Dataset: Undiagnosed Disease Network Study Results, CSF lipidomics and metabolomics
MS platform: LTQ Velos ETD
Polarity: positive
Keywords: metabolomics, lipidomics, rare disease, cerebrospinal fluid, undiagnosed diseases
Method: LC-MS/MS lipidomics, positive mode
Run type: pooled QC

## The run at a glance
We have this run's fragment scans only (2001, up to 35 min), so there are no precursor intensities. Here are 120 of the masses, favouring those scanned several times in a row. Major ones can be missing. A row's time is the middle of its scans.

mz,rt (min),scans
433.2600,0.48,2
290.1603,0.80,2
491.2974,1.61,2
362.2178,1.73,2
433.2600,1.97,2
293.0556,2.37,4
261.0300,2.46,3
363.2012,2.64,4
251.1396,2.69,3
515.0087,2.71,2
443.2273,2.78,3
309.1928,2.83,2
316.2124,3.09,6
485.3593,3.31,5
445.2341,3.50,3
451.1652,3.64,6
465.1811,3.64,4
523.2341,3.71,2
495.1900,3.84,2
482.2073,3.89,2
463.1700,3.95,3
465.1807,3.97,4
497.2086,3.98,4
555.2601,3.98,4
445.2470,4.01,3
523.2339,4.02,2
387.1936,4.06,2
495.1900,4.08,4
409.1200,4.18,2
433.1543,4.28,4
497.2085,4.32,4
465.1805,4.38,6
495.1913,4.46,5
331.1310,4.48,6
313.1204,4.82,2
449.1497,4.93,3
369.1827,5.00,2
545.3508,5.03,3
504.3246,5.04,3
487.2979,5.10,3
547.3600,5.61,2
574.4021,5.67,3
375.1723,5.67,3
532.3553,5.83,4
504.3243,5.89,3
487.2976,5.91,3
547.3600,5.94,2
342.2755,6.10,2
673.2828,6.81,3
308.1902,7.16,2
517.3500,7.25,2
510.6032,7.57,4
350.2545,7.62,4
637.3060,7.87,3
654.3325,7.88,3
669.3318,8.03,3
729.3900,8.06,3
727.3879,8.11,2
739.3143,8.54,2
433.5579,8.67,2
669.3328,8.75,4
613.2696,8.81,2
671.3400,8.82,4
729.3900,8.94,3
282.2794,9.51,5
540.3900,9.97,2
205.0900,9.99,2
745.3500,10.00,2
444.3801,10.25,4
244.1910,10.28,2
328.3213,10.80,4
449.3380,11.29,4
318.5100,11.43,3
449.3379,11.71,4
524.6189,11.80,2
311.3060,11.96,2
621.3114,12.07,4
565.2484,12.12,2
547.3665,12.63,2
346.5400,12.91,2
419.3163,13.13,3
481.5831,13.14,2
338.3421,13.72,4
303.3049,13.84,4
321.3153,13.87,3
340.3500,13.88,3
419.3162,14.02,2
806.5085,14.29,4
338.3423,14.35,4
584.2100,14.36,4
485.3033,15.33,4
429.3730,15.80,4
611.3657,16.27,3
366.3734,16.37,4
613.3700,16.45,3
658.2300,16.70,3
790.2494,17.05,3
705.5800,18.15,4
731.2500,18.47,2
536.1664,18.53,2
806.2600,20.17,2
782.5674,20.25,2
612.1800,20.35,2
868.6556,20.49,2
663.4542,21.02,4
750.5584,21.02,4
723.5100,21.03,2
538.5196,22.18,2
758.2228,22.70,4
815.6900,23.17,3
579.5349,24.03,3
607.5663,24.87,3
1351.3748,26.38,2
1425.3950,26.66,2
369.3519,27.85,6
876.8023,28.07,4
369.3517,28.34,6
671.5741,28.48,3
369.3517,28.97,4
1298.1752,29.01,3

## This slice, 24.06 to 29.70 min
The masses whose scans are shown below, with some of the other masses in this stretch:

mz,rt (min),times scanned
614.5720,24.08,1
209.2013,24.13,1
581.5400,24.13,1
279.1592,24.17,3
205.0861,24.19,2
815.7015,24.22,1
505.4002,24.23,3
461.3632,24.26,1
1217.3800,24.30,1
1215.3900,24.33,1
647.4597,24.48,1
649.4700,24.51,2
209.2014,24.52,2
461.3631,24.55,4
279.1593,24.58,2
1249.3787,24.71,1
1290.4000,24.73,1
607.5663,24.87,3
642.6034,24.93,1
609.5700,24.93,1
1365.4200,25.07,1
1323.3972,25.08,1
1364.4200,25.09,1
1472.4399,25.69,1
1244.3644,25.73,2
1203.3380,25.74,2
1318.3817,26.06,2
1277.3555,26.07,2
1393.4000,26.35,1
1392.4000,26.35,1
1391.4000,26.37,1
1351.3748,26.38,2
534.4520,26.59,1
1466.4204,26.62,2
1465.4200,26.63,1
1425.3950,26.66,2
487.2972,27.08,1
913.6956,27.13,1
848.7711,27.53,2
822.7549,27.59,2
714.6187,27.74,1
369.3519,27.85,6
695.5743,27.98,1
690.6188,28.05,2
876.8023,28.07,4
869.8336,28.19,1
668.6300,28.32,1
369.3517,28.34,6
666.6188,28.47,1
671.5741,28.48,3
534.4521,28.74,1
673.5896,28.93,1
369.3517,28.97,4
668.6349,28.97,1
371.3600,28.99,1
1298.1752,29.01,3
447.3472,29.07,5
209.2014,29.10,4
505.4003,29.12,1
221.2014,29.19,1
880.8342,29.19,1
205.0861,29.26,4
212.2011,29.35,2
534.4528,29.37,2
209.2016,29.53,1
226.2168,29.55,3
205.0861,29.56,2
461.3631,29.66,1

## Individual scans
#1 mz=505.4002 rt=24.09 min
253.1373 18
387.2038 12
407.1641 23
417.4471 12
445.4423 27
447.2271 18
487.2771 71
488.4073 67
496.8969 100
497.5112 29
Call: Tentative composition C30H53N2O4+. A better scan would help confirm this.

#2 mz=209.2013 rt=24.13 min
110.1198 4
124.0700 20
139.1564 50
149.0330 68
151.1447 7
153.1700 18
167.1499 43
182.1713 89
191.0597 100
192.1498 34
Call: Composition C13H25N2+; not identified further. A better scan would help confirm this. Some main peaks are unassigned, so the spectrum may be mixed.

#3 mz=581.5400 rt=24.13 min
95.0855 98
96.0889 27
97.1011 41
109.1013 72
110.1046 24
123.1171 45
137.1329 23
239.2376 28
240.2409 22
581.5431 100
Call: Fragments with one fitting formula: 137.1329 C10H17+, 123.1171 C9H15+, 109.1013 C8H13+, 97.1011 C7H13+, 95.0855 C7H11+. Ranked ion formulas (unconfirmed): C39H69N2O+ 0.14.

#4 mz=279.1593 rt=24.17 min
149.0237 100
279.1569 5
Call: Likely formula C16H22O4 ([M+H]+, ion C16H23O4+). Confidence 0.84. Class: Benzene and substituted derivatives.
Ranked candidates for C16H22O4 [M+H]+:
- Dibutyl phthalate, CCCCOC(=O)c1ccccc1C(=O)OCCCC, p=34%
- Octyl hydrogen phthalate, CCCCCCCCOC(=O)c1ccccc1C(=O)O, p=6%
- Diisobutyl phthalate, CC(C)COC(=O)c1ccccc1C(=O)OCC(C)C, p=6%
- none of these, p=54%
Assigned peaks:
- 149.0237 C8H5O3+
- 279.1569 C16H23O4+ precursor

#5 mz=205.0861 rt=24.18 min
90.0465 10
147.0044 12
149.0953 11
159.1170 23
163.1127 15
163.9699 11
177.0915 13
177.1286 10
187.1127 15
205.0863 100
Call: Composition C12H13O3+; not identified further. A better scan would help confirm this.

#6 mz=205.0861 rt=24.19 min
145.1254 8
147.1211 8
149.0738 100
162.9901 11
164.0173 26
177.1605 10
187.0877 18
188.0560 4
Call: Tentative composition C12H13O3+. A better scan would help confirm this. Some main peaks are unassigned, so the spectrum may be mixed.

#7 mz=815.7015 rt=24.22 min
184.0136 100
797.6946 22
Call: Likely the lipid SM 42:1;O2 (C47H95N2O6P, [M+H]+). Confidence 0.80.

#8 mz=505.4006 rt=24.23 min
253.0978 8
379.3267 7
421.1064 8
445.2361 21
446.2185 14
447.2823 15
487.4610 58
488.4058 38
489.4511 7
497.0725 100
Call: Tentative composition C30H53N2O4+. A better scan would help confirm this. Some main peaks are unassigned, so the spectrum may be mixed.

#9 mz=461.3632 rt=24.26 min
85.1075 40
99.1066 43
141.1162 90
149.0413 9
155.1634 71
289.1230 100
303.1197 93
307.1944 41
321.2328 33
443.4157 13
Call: Composition C29H49O4+; not identified further. A better scan would help confirm this. Some main peaks are unassigned, so the spectrum may be mixed.

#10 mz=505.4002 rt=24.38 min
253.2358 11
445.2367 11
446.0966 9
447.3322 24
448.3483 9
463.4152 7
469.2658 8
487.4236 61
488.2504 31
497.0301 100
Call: Tentative composition C30H53N2O4+. A better scan would help confirm this.

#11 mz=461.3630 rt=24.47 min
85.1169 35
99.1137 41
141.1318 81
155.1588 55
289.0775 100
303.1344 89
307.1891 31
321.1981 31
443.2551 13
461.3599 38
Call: Composition C29H49O4+; not identified further. A better scan would help confirm this. Some main peaks are unassigned, so the spectrum may be mixed.

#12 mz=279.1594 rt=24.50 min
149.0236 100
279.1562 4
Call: Likely formula C16H22O4 ([M+H]+, ion C16H23O4+). Confidence 0.84. Class: Benzene and substituted derivatives.
Assigned peaks:
- 149.0236 C8H5O3+

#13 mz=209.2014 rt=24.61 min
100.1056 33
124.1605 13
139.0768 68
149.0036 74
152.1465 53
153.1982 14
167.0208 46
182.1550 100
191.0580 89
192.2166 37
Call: Composition C13H25N2+; not identified further. A better scan would help confirm this. Some main peaks are unassigned, so the spectrum may be mixed.

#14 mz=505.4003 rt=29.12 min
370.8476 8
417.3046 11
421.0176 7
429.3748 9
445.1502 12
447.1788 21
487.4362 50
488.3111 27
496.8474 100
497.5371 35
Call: Tentative composition C30H53N2O4+. A better scan would help confirm this. Some main peaks are unassigned, so the spectrum may be mixed.

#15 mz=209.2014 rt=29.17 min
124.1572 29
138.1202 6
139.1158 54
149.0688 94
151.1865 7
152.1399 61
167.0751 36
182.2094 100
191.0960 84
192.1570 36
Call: Composition C13H25N2+; not identified further. A better scan would help confirm this.

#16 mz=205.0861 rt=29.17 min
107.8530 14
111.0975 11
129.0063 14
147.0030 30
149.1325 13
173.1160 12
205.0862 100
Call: Tentative composition C12H13O3+. A better scan would help confirm this.

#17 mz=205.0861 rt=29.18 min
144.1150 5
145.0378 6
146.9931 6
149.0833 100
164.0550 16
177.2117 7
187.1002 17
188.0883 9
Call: Tentative composition C12H13O3+. A better scan would help confirm this. Some main peaks are unassigned, so the spectrum may be mixed.

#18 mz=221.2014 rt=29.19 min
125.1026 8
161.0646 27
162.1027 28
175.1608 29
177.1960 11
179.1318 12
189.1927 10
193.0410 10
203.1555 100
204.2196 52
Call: Losses from the precursor: C2H6O to 175.1608.

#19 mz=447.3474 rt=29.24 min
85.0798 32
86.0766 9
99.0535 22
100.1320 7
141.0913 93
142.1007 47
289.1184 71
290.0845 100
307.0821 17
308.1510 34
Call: Tentative composition C28H47O4+. Some main peaks are unassigned, so the spectrum may be mixed.

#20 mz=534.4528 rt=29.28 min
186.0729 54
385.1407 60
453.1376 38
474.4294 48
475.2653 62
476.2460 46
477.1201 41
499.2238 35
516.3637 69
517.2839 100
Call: Tentative composition C33H60NO4+. A better scan would help confirm this. Some main peaks are unassigned, so the spectrum may be mixed.

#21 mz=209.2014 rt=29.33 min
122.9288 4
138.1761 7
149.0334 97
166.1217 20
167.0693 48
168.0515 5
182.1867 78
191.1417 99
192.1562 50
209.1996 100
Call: Composition C13H25N2+; not identified further. A better scan would help confirm this.

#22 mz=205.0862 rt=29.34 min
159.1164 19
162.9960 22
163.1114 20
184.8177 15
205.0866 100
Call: Composition C12H13O3+; not identified further. A better scan would help confirm this.

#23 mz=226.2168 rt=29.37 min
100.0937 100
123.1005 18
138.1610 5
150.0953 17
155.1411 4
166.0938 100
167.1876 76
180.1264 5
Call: Tentative composition C14H28NO+. A better scan would help confirm this. Some main peaks are unassigned, so the spectrum may be mixed.

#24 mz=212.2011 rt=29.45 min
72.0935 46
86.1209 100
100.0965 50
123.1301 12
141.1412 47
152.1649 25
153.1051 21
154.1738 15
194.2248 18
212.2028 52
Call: Tentative composition C13H26NO+. Some main peaks are unassigned, so the spectrum may be mixed.

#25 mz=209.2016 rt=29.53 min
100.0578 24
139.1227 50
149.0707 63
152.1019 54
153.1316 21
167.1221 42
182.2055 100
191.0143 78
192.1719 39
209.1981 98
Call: Tentative composition C13H25N2+. A better scan would help confirm this.

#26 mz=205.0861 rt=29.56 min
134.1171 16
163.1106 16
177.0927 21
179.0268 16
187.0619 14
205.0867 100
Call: Tentative composition C12H13O3+. A better scan would help confirm this.

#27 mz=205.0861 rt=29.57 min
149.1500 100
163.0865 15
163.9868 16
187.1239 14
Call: Tentative composition C12H13O3+. A better scan would help confirm this. Some main peaks are unassigned, so the spectrum may be mixed.

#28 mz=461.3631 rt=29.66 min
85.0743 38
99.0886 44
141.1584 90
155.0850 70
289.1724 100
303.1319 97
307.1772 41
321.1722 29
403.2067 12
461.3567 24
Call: Tentative composition C29H49O4+. This ion alone may not settle the call. Some main peaks are unassigned, so the spectrum may be mixed.

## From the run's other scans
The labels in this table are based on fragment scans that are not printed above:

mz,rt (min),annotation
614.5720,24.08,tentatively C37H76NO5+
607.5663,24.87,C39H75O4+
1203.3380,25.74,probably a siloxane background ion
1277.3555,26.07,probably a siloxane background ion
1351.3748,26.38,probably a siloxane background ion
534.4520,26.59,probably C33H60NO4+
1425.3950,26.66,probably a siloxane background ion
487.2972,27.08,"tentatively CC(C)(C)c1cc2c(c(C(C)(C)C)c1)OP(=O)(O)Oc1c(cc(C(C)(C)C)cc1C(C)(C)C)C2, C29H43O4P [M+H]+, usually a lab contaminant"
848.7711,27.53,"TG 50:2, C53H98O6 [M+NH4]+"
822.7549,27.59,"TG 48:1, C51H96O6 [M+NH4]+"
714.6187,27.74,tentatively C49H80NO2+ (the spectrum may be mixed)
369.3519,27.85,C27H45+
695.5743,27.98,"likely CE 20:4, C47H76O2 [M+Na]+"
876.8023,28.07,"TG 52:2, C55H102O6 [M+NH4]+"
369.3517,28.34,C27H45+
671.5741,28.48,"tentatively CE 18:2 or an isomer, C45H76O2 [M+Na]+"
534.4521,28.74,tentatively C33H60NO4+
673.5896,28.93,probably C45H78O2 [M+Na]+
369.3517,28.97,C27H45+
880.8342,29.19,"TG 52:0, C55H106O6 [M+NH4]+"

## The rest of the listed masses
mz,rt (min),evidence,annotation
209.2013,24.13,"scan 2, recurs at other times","probably C13H25N2+ (the spectrum may be mixed) (perhaps background, or a peak's tail)"
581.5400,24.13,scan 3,unlabelled
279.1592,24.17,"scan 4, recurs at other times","probably C16H22O4 [M+H]+ (perhaps background, or a peak's tail)"
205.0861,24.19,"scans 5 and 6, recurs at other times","probably C12H13O3+ (perhaps background, or a peak's tail)"
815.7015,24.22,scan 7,"likely SM 42:1;O2, C47H95N2O6P [M+H]+"
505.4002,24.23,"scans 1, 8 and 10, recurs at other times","tentatively C30H53N2O4+ (perhaps background, or a peak's tail)"
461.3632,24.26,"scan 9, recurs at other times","probably C29H49O4+ (the spectrum may be mixed) (perhaps background, or a peak's tail)"
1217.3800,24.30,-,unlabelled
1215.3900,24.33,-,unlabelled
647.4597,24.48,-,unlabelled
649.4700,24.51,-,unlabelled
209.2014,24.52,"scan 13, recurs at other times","probably C13H25N2+ (the spectrum may be mixed) (perhaps background, or a peak's tail)"
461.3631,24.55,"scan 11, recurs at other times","probably C29H49O4+ (the spectrum may be mixed) (perhaps background, or a peak's tail)"
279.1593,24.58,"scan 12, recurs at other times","probably C16H22O4 [M+H]+ (perhaps background, or a peak's tail)"
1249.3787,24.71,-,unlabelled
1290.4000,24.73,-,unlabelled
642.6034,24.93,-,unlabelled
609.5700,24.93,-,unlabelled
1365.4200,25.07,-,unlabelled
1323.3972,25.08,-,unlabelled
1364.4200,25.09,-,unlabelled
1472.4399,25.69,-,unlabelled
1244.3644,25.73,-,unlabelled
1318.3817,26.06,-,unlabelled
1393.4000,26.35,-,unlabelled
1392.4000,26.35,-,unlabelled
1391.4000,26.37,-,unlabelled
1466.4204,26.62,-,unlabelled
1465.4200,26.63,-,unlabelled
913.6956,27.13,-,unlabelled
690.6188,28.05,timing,probably [M+NH4]+ of the molecule that gives 695.5743 (likely CE 20:4)
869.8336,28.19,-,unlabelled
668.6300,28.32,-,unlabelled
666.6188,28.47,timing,probably [M+NH4]+ of the molecule that gives 671.5741 (tentatively CE 18:2 or an isomer)
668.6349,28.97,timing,probably [M+NH4]+ of the molecule that gives 673.5896 (C45H78O2)
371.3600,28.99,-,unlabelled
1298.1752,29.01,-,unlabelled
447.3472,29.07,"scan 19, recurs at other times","tentatively C28H47O4+ (the spectrum may be mixed) (perhaps background, or a peak's tail)"
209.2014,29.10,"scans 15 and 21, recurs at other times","probably C13H25N2+ (perhaps background, or a peak's tail)"
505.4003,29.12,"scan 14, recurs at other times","tentatively C30H53N2O4+ (the spectrum may be mixed) (perhaps background, or a peak's tail)"
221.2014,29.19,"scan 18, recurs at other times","unlabelled (perhaps background, or a peak's tail)"
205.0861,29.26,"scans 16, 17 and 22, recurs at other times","tentatively C12H13O3+ (perhaps background, or a peak's tail)"
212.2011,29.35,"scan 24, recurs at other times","tentatively C13H26NO+ (the spectrum may be mixed) (perhaps background, or a peak's tail)"
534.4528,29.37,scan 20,tentatively C33H60NO4+ (the spectrum may be mixed)
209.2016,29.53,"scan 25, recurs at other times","tentatively C13H25N2+ (perhaps background, or a peak's tail)"
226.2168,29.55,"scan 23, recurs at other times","tentatively C14H28NO+ (the spectrum may be mixed) (perhaps background, or a peak's tail)"
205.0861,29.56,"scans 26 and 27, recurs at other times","tentatively C12H13O3+ (perhaps background, or a peak's tail)"
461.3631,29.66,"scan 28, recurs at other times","tentatively C29H49O4+ (the spectrum may be mixed) (perhaps background, or a peak's tail)"

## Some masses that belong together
- At 27.98 min, 2 masses probably come from one molecule, likely CE 20:4 (C47H76O2): 695.5743 [M+Na]+ and 690.6188 [M+NH4]+.
- At 28.48 min, 2 masses probably come from one molecule, tentatively CE 18:2 or an isomer (C45H76O2): 671.5741 [M+Na]+ and 666.6188 [M+NH4]+.
- At 28.93 min, 2 masses probably come from one molecule, C45H78O2: 673.5896 [M+Na]+ and 668.6349 [M+NH4]+.